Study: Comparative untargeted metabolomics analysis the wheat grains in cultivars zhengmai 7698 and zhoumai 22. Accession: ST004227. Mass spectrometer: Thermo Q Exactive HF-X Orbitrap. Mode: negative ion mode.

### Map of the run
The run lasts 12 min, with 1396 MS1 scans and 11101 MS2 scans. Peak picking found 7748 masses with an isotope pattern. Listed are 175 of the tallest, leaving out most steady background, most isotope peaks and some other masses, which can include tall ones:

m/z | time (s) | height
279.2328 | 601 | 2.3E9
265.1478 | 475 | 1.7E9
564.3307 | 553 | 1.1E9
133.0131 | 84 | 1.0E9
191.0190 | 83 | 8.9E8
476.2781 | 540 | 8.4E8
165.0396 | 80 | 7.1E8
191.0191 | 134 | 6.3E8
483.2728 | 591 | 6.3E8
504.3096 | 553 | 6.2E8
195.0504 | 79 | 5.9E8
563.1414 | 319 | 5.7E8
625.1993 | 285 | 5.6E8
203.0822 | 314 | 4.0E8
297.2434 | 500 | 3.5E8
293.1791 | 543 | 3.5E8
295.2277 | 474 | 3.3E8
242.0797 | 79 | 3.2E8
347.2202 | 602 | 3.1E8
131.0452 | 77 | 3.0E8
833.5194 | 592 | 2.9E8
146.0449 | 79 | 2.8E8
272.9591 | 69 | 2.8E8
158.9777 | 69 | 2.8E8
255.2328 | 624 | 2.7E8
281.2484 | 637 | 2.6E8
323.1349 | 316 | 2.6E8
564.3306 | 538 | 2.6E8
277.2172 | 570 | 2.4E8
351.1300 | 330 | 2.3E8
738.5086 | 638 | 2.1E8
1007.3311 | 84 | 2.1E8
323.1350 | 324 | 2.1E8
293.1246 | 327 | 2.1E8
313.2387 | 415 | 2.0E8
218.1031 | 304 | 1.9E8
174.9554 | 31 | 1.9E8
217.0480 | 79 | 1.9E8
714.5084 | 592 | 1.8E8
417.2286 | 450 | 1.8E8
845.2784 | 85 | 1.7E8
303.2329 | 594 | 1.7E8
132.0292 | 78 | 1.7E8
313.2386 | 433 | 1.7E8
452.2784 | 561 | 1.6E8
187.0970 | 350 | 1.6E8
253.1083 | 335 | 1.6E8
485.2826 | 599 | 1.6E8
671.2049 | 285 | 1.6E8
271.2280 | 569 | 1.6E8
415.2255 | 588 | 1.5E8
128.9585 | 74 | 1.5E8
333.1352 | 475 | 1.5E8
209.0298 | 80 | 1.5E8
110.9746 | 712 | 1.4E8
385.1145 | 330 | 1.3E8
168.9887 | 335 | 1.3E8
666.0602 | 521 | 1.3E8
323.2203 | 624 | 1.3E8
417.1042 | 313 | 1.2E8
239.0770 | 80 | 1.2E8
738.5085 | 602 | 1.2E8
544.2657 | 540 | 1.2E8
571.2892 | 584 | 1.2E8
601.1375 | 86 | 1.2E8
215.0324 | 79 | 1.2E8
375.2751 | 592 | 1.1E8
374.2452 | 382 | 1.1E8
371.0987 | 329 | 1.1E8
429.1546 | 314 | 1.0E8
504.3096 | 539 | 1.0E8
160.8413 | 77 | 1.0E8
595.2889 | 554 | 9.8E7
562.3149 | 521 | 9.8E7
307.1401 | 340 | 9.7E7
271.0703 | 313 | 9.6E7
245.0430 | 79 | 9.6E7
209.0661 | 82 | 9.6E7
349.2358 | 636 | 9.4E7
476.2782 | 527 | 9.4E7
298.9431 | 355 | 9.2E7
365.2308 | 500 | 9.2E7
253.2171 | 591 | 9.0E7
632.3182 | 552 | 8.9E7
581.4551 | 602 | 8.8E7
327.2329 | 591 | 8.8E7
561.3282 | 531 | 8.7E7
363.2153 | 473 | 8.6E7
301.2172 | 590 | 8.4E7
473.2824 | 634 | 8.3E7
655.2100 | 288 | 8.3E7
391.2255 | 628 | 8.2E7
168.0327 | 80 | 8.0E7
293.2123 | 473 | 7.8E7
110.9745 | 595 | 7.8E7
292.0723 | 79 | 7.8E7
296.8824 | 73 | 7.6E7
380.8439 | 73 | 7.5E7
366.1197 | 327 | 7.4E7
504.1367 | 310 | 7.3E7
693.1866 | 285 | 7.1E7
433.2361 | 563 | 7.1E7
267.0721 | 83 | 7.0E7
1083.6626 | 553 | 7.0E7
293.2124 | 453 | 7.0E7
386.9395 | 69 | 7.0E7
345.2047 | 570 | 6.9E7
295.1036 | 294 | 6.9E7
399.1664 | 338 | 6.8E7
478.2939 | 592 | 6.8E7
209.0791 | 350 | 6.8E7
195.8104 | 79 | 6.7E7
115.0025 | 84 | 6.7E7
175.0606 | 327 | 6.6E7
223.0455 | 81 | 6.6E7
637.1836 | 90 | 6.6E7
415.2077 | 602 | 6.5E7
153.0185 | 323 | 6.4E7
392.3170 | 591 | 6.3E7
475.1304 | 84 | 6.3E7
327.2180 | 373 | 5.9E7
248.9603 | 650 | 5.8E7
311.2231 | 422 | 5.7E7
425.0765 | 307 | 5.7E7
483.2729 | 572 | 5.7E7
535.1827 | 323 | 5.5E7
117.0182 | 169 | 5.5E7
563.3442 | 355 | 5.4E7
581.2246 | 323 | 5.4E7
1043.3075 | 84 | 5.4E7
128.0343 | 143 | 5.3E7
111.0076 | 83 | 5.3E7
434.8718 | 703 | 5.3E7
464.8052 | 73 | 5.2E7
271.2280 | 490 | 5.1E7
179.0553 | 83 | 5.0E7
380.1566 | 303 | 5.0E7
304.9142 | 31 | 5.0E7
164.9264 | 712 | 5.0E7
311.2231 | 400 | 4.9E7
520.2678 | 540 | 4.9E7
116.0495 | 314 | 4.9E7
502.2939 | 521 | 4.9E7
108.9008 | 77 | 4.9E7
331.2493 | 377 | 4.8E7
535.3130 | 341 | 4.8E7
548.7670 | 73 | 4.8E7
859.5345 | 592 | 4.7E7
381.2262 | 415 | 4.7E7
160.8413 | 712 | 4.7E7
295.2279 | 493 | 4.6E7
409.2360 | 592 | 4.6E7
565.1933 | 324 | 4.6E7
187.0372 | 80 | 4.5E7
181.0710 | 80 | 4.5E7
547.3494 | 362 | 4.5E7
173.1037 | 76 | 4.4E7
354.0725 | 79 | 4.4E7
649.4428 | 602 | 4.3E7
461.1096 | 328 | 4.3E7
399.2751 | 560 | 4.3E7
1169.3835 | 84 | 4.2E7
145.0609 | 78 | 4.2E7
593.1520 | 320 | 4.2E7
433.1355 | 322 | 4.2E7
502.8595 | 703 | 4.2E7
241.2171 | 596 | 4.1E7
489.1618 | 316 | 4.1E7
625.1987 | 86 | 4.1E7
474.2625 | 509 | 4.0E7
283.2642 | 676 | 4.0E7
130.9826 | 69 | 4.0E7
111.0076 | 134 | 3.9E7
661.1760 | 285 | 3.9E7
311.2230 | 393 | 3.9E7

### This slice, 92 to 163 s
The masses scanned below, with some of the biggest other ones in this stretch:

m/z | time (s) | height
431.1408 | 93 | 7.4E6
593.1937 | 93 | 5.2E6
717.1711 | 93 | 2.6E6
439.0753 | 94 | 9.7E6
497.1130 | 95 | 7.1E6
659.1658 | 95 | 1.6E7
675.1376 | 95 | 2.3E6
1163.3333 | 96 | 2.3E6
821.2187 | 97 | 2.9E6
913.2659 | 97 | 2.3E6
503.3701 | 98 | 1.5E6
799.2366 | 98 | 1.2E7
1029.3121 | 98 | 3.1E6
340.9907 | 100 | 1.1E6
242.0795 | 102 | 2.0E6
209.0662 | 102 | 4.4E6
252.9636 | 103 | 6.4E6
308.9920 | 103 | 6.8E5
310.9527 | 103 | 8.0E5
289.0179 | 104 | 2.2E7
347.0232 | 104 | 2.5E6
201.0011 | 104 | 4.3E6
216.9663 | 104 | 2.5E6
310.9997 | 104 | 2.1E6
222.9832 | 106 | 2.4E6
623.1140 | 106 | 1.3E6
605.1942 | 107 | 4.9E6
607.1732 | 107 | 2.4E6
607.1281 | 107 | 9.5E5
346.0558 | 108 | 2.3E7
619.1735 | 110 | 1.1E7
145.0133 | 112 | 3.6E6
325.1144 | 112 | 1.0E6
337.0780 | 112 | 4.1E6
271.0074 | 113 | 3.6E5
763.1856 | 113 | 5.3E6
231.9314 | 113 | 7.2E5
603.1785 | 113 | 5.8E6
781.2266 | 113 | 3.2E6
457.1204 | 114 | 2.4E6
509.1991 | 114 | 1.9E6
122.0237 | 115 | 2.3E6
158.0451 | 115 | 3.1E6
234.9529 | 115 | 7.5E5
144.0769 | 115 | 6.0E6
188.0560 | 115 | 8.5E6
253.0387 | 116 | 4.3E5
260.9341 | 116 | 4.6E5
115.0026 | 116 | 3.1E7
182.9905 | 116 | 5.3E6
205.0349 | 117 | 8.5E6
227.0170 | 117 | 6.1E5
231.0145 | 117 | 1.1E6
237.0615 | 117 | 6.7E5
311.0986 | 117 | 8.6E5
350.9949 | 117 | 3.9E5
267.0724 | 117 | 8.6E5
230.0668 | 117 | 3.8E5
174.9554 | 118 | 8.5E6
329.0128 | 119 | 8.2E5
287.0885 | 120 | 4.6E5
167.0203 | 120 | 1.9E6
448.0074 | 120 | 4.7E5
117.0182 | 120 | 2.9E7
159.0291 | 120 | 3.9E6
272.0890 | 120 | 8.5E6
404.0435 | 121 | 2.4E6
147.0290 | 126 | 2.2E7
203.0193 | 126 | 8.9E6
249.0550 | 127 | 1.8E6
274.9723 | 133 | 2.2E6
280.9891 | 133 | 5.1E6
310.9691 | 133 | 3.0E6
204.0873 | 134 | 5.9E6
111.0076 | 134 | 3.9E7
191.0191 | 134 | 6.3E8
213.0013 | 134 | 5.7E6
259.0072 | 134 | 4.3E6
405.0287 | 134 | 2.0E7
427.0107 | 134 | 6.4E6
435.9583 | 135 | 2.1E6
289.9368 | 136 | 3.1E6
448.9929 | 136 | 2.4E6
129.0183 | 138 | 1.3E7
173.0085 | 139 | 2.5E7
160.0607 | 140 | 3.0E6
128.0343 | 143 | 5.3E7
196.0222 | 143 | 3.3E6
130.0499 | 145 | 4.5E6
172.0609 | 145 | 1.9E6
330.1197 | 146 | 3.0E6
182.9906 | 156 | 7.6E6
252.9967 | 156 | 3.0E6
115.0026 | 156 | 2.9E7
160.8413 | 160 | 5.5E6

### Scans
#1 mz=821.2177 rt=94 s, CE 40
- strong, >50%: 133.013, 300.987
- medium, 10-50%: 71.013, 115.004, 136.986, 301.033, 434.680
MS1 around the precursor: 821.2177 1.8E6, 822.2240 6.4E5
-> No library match. Formula: undetermined.

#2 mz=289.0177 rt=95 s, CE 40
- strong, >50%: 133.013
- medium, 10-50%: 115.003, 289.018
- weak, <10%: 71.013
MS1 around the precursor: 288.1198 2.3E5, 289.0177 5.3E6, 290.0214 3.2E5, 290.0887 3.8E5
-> Tentative composition C10H9O10-. (p = 0.56).
Peaks:
  m/z 71.013 C3H3O2-
  m/z 115.003 C4H3O4-
  m/z 133.013 C4H5O5-
  m/z 289.018 C10H9O10- precursor
Possible structures for C10H10O10 [M-H]- (probability):
  O=CCC1(O)CC(=O)OC(C(=O)O)CC(=O)OOC1=O: 0.10
  1,4,7,10,13-pentaoxacyclopentadecane-2,5,8,11,14-pentone, O=C1COC(=O)COC(=O)COC(=O)COC(=O)CO1: 0.04
  none of these: 0.86

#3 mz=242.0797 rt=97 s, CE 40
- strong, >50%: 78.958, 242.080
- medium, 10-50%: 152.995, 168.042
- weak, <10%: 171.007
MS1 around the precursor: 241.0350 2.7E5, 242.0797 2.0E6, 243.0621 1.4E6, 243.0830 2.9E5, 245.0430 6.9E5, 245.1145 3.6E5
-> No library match. Candidate ion formulas, none certain: C7H17NO6P- 0.80. If right, neutral C7H18NO6P, [M-H]-. Assuming C7H17NO6P-: assigned product ions: 168.042 C4H11NO4P-, 152.995 C3H6O5P-, 78.958 O3P-.

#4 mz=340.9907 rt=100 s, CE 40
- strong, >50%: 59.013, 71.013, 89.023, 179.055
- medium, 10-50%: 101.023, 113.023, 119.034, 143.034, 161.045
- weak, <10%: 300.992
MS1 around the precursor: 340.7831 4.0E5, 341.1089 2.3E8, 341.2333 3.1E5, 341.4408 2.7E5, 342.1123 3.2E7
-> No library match. Formula: undetermined. The spectrum may be mixed.

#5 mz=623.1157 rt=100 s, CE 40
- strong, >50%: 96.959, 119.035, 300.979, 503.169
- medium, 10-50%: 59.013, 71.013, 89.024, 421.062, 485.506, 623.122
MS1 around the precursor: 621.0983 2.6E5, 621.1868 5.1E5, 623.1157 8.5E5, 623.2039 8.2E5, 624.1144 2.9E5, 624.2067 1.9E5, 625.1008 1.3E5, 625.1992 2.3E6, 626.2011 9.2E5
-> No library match. Formula: undetermined.

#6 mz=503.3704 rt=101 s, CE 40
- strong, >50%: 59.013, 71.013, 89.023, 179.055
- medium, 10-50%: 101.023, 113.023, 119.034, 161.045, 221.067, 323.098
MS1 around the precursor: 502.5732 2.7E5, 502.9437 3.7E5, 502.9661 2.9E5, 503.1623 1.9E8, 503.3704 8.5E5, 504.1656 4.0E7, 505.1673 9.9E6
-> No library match. Formula: undetermined. The spectrum may be mixed.

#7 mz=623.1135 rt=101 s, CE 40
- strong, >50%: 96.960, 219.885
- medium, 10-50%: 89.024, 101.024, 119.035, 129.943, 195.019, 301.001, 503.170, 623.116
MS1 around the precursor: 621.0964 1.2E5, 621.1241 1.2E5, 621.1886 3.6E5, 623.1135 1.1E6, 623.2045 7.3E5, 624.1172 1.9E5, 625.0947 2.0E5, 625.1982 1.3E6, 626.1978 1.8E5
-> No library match. Formula: undetermined.

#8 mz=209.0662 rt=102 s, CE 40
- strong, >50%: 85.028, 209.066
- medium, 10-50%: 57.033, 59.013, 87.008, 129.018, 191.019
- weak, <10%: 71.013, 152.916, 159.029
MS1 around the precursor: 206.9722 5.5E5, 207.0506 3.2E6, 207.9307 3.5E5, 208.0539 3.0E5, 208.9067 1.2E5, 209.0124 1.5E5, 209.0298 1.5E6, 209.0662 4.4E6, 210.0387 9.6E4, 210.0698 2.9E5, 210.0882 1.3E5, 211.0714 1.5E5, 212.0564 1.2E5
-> The ion is C7H13O7-. (p = 1.00).
Peaks:
  m/z 57.033 C3H5O-
  m/z 59.013 C2H3O2-
  m/z 71.013 C3H3O2-
  m/z 85.028 C4H5O2-
  m/z 87.008 C3H3O3-
  m/z 129.018 C5H5O4-
  m/z 159.029 C6H7O5-
  m/z 209.066 C7H13O7- precursor

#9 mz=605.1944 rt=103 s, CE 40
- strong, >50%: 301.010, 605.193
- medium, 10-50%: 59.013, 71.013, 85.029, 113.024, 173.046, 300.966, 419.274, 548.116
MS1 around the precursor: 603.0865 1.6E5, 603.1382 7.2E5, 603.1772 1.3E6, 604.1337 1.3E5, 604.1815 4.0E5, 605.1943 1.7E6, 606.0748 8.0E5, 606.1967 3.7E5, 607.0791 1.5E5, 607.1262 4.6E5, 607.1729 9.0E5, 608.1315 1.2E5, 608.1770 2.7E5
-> Tentative composition C22H37O19-. (p = 0.63).
Peaks:
  m/z 59.013 C2H3O2-
  m/z 71.013 C3H3O2-
  m/z 85.029 C4H5O2-
  m/z 113.024 C5H5O3-
  m/z 605.193 C22H37O19- precursor

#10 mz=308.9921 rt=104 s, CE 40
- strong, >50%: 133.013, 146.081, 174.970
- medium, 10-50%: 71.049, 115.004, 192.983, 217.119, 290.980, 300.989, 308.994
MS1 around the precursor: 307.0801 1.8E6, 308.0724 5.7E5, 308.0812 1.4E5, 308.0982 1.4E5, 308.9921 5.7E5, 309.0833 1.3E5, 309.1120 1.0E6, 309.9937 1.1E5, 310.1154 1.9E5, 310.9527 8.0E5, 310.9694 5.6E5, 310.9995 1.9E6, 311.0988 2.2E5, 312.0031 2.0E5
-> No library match. Formula: undetermined. The spectrum may be mixed.

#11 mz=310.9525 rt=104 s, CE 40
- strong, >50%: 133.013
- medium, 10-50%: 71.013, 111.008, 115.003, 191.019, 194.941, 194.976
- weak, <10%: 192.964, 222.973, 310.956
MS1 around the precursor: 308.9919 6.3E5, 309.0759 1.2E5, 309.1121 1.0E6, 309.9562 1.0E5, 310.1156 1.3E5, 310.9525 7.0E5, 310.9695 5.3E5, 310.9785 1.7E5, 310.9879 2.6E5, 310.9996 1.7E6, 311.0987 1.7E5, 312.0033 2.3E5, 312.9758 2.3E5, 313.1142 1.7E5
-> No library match. Formula: undetermined. The spectrum may be mixed.

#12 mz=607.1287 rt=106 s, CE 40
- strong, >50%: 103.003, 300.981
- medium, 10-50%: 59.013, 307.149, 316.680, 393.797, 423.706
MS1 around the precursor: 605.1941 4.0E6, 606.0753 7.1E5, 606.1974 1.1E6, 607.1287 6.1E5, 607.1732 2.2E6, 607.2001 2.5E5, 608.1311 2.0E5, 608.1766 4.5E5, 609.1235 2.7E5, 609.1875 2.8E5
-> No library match. Formula: undetermined. The spectrum may be mixed.

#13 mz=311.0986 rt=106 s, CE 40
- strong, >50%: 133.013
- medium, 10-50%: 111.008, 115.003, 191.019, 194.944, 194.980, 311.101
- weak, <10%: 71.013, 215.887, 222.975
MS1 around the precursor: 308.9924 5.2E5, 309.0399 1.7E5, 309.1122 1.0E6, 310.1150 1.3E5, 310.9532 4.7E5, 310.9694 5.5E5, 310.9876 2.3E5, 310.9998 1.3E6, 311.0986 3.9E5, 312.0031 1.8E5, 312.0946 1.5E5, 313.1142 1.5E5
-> Tentative composition C11H19O10-. (p = 0.90) The spectrum may be mixed.
Peaks:
  m/z 71.013 C3H3O2-
  m/z 111.008 C5H3O3-
  m/z 115.003 C4H3O4-
  m/z 133.013 C4H5O5-
  m/z 191.019 C6H7O7-

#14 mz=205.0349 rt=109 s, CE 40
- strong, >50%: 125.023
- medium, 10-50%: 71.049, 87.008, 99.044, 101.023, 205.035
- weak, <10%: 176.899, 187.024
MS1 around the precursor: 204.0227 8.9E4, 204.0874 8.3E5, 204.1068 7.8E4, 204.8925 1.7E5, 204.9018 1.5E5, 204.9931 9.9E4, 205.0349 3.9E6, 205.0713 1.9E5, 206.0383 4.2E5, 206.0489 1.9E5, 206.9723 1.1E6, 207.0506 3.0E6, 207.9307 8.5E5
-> C7H10O7, seen as [M-H]-. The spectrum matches 2-methylcitrate, CC(C(=O)O)C(O)(CC(=O)O)C(=O)O (MSI level 2). (Carboxylic acids and derivatives).
Peaks:
  m/z 71.049 C4H7O-
  m/z 87.008 C3H3O3-
  m/z 99.044 C5H7O2-
  m/z 101.023 C4H5O3-
  m/z 125.023 C6H5O3- (loss of CH4O4)
  m/z 187.024 C7H7O6- (loss of H2O)
  m/z 205.035 C7H9O7- precursor

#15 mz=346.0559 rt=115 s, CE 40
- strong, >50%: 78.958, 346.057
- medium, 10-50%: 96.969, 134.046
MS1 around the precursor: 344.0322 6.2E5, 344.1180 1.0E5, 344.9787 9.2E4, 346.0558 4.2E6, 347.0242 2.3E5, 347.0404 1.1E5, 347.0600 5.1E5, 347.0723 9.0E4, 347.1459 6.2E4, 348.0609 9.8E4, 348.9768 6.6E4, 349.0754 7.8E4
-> Putatively adenosine 5'-monophosphate (C10H14N5O7P, [M-H]-): n1cn(C2OC(COP(=O)(O)O)C(O)C2O)c2ncnc(N)c12 Ambiguous: 3'-AMP (Nc1ncnc2c1ncn2C1OC(CO)C(OP(=O)(O)O)C1O) fits too.
Peaks:
  m/z 78.958 O3P-
  m/z 96.969 H2O4P-
  m/z 134.046 C5H4N5-
  m/z 346.057 C10H13N5O7P- precursor

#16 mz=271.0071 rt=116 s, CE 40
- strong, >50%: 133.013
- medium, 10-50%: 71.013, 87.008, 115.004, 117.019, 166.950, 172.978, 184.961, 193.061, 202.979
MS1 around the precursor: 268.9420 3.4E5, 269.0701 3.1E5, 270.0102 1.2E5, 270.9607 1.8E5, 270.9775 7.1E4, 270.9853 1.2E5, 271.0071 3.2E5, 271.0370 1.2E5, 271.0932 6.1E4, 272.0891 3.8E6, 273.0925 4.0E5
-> Tentative composition C8H8NaO9-. Another ion of the same compound would help confirm this. (p = 0.72) The spectrum may be mixed.
Peaks:
  m/z 71.013 C3H3O2-
  m/z 87.008 C3H3O3-
  m/z 115.004 C4H3O4-
  m/z 117.019 C4H5O4-
  m/z 133.013 C4H5O5-

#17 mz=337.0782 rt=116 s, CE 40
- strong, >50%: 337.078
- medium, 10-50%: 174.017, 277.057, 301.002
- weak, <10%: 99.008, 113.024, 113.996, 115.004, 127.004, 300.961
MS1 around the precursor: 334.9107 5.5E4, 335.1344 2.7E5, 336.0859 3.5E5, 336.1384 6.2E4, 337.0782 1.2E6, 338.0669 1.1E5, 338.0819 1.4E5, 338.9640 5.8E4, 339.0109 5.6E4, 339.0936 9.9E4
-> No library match. Formula: undetermined.

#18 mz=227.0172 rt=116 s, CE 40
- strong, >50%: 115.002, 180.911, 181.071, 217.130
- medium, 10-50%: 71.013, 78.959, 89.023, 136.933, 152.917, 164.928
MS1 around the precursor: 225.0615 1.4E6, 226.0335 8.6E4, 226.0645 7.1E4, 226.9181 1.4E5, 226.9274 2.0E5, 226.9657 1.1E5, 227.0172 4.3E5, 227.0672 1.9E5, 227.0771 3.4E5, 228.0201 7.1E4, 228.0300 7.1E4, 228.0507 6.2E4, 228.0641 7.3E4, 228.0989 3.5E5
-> Elutes with scan 14, and together they fit one molecule, C7H10O7, as [M-H]- there and [M+Na-2H]- here. That would make the ion C7H8NaO7-.

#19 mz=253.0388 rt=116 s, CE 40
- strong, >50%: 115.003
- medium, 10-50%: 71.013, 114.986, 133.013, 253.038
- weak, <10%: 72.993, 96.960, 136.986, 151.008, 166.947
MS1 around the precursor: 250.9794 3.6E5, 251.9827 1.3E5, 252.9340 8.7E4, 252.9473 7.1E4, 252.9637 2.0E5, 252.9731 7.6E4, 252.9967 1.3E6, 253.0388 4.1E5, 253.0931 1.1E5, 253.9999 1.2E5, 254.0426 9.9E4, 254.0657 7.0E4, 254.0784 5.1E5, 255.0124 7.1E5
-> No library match. Formula: undetermined. The spectrum may be mixed.

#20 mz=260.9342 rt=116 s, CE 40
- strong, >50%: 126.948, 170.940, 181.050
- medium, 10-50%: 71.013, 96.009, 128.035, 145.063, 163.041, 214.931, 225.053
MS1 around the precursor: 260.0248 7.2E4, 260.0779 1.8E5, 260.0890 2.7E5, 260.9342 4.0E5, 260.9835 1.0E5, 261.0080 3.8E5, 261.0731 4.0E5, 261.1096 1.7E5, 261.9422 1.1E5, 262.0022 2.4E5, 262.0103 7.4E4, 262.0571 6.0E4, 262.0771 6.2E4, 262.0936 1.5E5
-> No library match. Formula: undetermined. The spectrum may be mixed.

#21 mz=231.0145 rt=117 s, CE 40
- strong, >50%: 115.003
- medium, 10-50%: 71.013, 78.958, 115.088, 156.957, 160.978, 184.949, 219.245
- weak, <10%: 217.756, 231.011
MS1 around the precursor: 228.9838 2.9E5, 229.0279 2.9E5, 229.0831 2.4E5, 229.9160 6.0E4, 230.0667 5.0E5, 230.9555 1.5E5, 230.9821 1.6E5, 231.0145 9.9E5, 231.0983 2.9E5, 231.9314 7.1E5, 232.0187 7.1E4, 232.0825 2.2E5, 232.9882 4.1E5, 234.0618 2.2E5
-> The ion at 115.003 would be the monomer if this is a proton-bound dimer. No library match. Formula: undetermined.

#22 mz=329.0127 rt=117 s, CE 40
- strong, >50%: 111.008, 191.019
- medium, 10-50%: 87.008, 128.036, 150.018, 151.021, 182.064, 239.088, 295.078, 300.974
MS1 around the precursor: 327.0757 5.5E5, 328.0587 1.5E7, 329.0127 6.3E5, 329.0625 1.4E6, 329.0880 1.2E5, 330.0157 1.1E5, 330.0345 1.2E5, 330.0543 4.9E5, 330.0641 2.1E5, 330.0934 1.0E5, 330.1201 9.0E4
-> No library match. Formula: undetermined. The spectrum may be mixed.

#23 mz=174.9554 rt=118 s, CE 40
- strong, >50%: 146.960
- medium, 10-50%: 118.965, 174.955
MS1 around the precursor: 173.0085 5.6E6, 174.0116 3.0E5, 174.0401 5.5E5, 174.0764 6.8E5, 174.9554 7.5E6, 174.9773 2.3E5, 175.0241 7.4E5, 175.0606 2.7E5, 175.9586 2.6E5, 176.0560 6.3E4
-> Reads as calcium adduct ion (CaC3H3O6-). (p = 0.89)

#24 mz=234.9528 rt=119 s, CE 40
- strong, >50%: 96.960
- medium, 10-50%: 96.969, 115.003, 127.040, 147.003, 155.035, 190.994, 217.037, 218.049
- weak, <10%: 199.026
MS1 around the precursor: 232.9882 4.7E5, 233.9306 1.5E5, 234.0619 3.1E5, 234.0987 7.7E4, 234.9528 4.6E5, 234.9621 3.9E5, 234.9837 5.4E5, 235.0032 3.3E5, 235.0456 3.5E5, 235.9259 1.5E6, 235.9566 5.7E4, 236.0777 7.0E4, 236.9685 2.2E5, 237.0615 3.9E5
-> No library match. Formula: undetermined. The spectrum may be mixed.

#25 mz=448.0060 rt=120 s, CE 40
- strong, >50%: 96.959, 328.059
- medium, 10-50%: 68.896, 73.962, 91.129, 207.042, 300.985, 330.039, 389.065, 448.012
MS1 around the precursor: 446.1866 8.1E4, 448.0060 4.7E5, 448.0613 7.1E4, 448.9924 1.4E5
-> Likely inorganic or metal-containing ion. This scan alone may not settle the call. (p = 0.77)

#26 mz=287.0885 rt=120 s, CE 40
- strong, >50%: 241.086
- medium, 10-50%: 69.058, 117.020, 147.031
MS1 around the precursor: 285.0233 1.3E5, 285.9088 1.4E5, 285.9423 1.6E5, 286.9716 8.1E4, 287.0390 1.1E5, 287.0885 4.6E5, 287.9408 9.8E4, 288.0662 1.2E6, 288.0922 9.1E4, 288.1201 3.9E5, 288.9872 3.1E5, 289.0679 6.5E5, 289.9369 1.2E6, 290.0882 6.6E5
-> Tentative composition C11H15N2O7-. This scan alone may not settle the call.

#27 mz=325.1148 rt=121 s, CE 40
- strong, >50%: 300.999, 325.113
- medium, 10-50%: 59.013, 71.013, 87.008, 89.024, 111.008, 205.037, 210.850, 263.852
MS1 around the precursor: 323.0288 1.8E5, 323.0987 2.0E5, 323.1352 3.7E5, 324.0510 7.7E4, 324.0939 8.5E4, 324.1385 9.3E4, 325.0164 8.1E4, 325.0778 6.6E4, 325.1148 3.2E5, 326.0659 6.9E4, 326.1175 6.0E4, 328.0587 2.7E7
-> The ion is C12H21O10-. This scan alone may not settle the call. (p = 0.92).
Peaks:
  m/z 59.013 C2H3O2-
  m/z 71.013 C3H3O2-
  m/z 87.008 C3H3O3-
  m/z 89.024 C3H5O3-
  m/z 111.008 C5H3O3-
  m/z 325.113 C12H21O10- precursor

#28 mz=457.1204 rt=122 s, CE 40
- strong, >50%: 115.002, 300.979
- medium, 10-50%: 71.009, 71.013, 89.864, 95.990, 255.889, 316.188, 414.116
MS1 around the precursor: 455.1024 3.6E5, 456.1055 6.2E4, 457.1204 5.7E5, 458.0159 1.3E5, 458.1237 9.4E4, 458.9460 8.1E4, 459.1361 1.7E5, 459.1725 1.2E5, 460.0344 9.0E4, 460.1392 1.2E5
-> The ion is C16H25O15-. This scan alone may not settle the call. Some main peaks are unassigned, so the spectrum may be mixed.

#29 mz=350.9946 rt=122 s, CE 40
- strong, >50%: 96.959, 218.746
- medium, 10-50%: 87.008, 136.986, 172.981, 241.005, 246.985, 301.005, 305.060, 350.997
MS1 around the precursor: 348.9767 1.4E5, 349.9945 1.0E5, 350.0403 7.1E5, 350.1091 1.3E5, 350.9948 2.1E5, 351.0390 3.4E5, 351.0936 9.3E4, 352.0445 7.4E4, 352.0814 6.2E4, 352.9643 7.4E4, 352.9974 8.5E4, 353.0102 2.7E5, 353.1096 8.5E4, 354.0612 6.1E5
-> Likely inorganic or metal-containing ion. (p = 0.65) The spectrum may be mixed.

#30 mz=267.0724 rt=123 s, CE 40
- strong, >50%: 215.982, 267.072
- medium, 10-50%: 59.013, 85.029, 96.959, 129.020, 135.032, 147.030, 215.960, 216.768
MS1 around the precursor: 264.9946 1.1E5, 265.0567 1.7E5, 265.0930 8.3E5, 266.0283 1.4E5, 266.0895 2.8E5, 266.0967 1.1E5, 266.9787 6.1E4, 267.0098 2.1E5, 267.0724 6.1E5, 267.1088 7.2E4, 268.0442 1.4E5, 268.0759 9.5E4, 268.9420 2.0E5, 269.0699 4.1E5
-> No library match. Formula: undetermined.

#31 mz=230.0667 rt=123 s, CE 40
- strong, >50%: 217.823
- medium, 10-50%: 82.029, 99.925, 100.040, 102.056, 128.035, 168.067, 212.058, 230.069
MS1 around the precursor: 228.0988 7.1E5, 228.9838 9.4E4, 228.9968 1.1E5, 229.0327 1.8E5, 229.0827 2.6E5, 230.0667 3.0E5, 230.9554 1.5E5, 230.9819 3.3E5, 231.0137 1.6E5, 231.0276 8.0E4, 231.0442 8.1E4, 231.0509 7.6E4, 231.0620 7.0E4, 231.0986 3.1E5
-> Tentative composition C9H12NO6-.

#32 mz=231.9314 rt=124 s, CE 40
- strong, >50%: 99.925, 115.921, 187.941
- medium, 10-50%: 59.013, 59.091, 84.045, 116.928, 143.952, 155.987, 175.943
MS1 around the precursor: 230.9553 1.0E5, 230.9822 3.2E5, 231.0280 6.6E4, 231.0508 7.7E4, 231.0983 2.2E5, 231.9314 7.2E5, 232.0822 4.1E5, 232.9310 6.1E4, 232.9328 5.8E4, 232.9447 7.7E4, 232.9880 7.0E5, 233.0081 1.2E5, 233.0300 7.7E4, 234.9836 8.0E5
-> Likely inorganic or metal-containing ion. (p = 0.80)

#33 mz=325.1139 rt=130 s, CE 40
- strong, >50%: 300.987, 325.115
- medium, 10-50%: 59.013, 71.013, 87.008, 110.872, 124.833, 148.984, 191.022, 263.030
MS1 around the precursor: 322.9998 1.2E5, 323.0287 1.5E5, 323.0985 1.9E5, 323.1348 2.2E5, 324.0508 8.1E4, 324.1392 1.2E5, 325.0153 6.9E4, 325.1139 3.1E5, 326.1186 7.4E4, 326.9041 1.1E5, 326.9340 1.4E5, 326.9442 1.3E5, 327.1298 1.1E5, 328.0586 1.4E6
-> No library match. Formula: undetermined.

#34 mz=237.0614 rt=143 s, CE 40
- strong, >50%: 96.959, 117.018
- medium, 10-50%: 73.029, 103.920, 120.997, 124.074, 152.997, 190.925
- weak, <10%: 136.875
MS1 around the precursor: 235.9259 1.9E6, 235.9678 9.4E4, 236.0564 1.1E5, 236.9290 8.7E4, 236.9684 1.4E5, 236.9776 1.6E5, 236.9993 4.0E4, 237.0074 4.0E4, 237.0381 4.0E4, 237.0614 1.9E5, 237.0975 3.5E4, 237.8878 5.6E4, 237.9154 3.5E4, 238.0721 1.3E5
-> Tentative composition C8H13O8-. This scan alone may not settle the call. The spectrum may be mixed.

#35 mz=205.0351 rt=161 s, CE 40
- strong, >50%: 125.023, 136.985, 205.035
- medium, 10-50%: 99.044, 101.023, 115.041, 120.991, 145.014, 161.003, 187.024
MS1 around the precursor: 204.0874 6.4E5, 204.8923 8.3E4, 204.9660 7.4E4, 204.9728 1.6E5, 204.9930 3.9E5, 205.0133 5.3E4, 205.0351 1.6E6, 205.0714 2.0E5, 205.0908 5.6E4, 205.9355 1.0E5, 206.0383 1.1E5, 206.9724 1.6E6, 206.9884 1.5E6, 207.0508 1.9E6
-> The ion is C7H9O7-. (p = 0.99). Likely class: Carboxylic acids and derivatives.
Peaks:
  m/z 99.044 C5H7O2-
  m/z 101.023 C4H5O3-
  m/z 125.023 C6H5O3- (loss of CH4O4)
  m/z 145.014 C5H5O5- (loss of C2H4O2)
  m/z 187.024 C7H7O6- (loss of H2O)
  m/z 205.035 C7H9O7- precursor

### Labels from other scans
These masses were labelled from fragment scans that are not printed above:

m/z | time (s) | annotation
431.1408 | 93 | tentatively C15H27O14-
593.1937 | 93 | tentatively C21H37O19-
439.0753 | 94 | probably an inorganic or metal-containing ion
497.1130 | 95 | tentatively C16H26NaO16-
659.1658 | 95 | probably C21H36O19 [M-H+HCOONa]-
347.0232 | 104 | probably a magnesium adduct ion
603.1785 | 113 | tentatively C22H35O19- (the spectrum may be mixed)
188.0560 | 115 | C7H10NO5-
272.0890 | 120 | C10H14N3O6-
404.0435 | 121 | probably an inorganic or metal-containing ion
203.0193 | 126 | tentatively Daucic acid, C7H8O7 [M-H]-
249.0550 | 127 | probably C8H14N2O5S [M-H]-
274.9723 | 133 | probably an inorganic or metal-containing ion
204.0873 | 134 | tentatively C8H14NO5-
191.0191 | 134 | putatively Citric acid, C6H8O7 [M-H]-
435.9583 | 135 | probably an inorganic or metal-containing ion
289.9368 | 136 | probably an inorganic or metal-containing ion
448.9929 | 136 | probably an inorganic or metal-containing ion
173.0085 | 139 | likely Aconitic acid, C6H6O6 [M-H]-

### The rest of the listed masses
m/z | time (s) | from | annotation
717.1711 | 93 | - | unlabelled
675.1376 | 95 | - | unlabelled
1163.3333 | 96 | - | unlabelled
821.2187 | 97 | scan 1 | unlabelled
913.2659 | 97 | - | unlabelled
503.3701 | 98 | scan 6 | unlabelled
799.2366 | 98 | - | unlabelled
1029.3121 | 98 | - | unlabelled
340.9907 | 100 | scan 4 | unlabelled
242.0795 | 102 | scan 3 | unlabelled
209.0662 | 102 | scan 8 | C7H13O7-
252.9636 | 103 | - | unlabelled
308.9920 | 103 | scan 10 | unlabelled
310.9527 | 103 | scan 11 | unlabelled
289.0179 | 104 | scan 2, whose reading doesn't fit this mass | unlabelled
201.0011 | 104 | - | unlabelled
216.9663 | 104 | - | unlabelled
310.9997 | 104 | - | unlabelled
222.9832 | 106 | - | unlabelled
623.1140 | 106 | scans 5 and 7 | unlabelled
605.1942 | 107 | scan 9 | tentatively C22H37O19-
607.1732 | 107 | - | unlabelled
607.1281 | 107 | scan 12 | unlabelled
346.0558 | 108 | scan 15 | putatively adenosine 5'-monophosphate or an isomer, C10H14N5O7P [M-H]-
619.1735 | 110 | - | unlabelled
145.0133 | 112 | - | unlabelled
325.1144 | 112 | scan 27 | probably C12H21O10-
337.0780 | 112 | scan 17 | unlabelled
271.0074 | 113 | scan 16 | tentatively C8H8NaO9- (the spectrum may be mixed)
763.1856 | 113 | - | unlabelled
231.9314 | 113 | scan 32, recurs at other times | probably an inorganic or metal-containing ion (perhaps background, or a peak's tail)
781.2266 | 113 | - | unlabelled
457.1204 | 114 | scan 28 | probably C16H25O15- (the spectrum may be mixed)
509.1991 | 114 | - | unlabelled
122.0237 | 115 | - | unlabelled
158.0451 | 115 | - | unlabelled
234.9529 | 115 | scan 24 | unlabelled
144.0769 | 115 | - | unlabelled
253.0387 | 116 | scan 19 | unlabelled
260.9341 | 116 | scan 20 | unlabelled
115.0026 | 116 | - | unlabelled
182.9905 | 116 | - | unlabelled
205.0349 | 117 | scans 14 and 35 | putatively 2-methylcitrate, C7H10O7 [M-H]-
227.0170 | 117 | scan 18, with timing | probably [M+Na-2H]- of the molecule that gives 205.0349 (putatively 2-methylcitrate)
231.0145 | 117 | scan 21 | unlabelled
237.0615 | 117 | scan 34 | tentatively C8H13O8- (the spectrum may be mixed)
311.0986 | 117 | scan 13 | tentatively C11H19O10- (the spectrum may be mixed)
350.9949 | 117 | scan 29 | probably an inorganic or metal-containing ion
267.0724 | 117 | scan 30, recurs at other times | unlabelled (perhaps background, or a peak's tail)
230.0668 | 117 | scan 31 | tentatively C9H12NO6-
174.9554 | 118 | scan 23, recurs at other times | probably a calcium adduct ion (perhaps background, or a peak's tail)
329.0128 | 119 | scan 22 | unlabelled
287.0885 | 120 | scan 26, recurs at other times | tentatively C11H15N2O7- (perhaps background, or a peak's tail)
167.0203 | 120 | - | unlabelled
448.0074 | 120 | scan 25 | probably an inorganic or metal-containing ion
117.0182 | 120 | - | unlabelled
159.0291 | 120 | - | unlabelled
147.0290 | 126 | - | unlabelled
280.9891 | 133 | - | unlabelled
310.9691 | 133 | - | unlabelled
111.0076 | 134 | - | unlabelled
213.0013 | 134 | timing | probably [M+Na-2H]- of the molecule that gives 191.0191 (putatively Citric acid)
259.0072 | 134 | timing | probably [M-H+HCOONa]- of the molecule that gives 191.0191 (putatively Citric acid)
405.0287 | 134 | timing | probably [2M+Na-2H]- of the molecule that gives 191.0191 (putatively Citric acid)
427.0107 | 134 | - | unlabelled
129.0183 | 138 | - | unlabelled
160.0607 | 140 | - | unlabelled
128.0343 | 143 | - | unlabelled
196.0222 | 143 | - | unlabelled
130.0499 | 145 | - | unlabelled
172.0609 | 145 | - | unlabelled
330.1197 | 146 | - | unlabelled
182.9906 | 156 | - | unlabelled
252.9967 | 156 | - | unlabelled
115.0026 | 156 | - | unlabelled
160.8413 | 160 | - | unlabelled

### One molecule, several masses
- At 117 s, 2 masses probably come from one molecule, putatively 2-methylcitrate (C7H10O7): 205.0349 [M-H]- and 227.0170 [M+Na-2H]-.
- At 134 s, 4 masses probably come from one molecule, putatively Citric acid (C6H8O7): 191.0191 [M-H]-, 213.0013 [M+Na-2H]-, 259.0072 [M-H+HCOONa]- and 405.0287 [2M+Na-2H]-.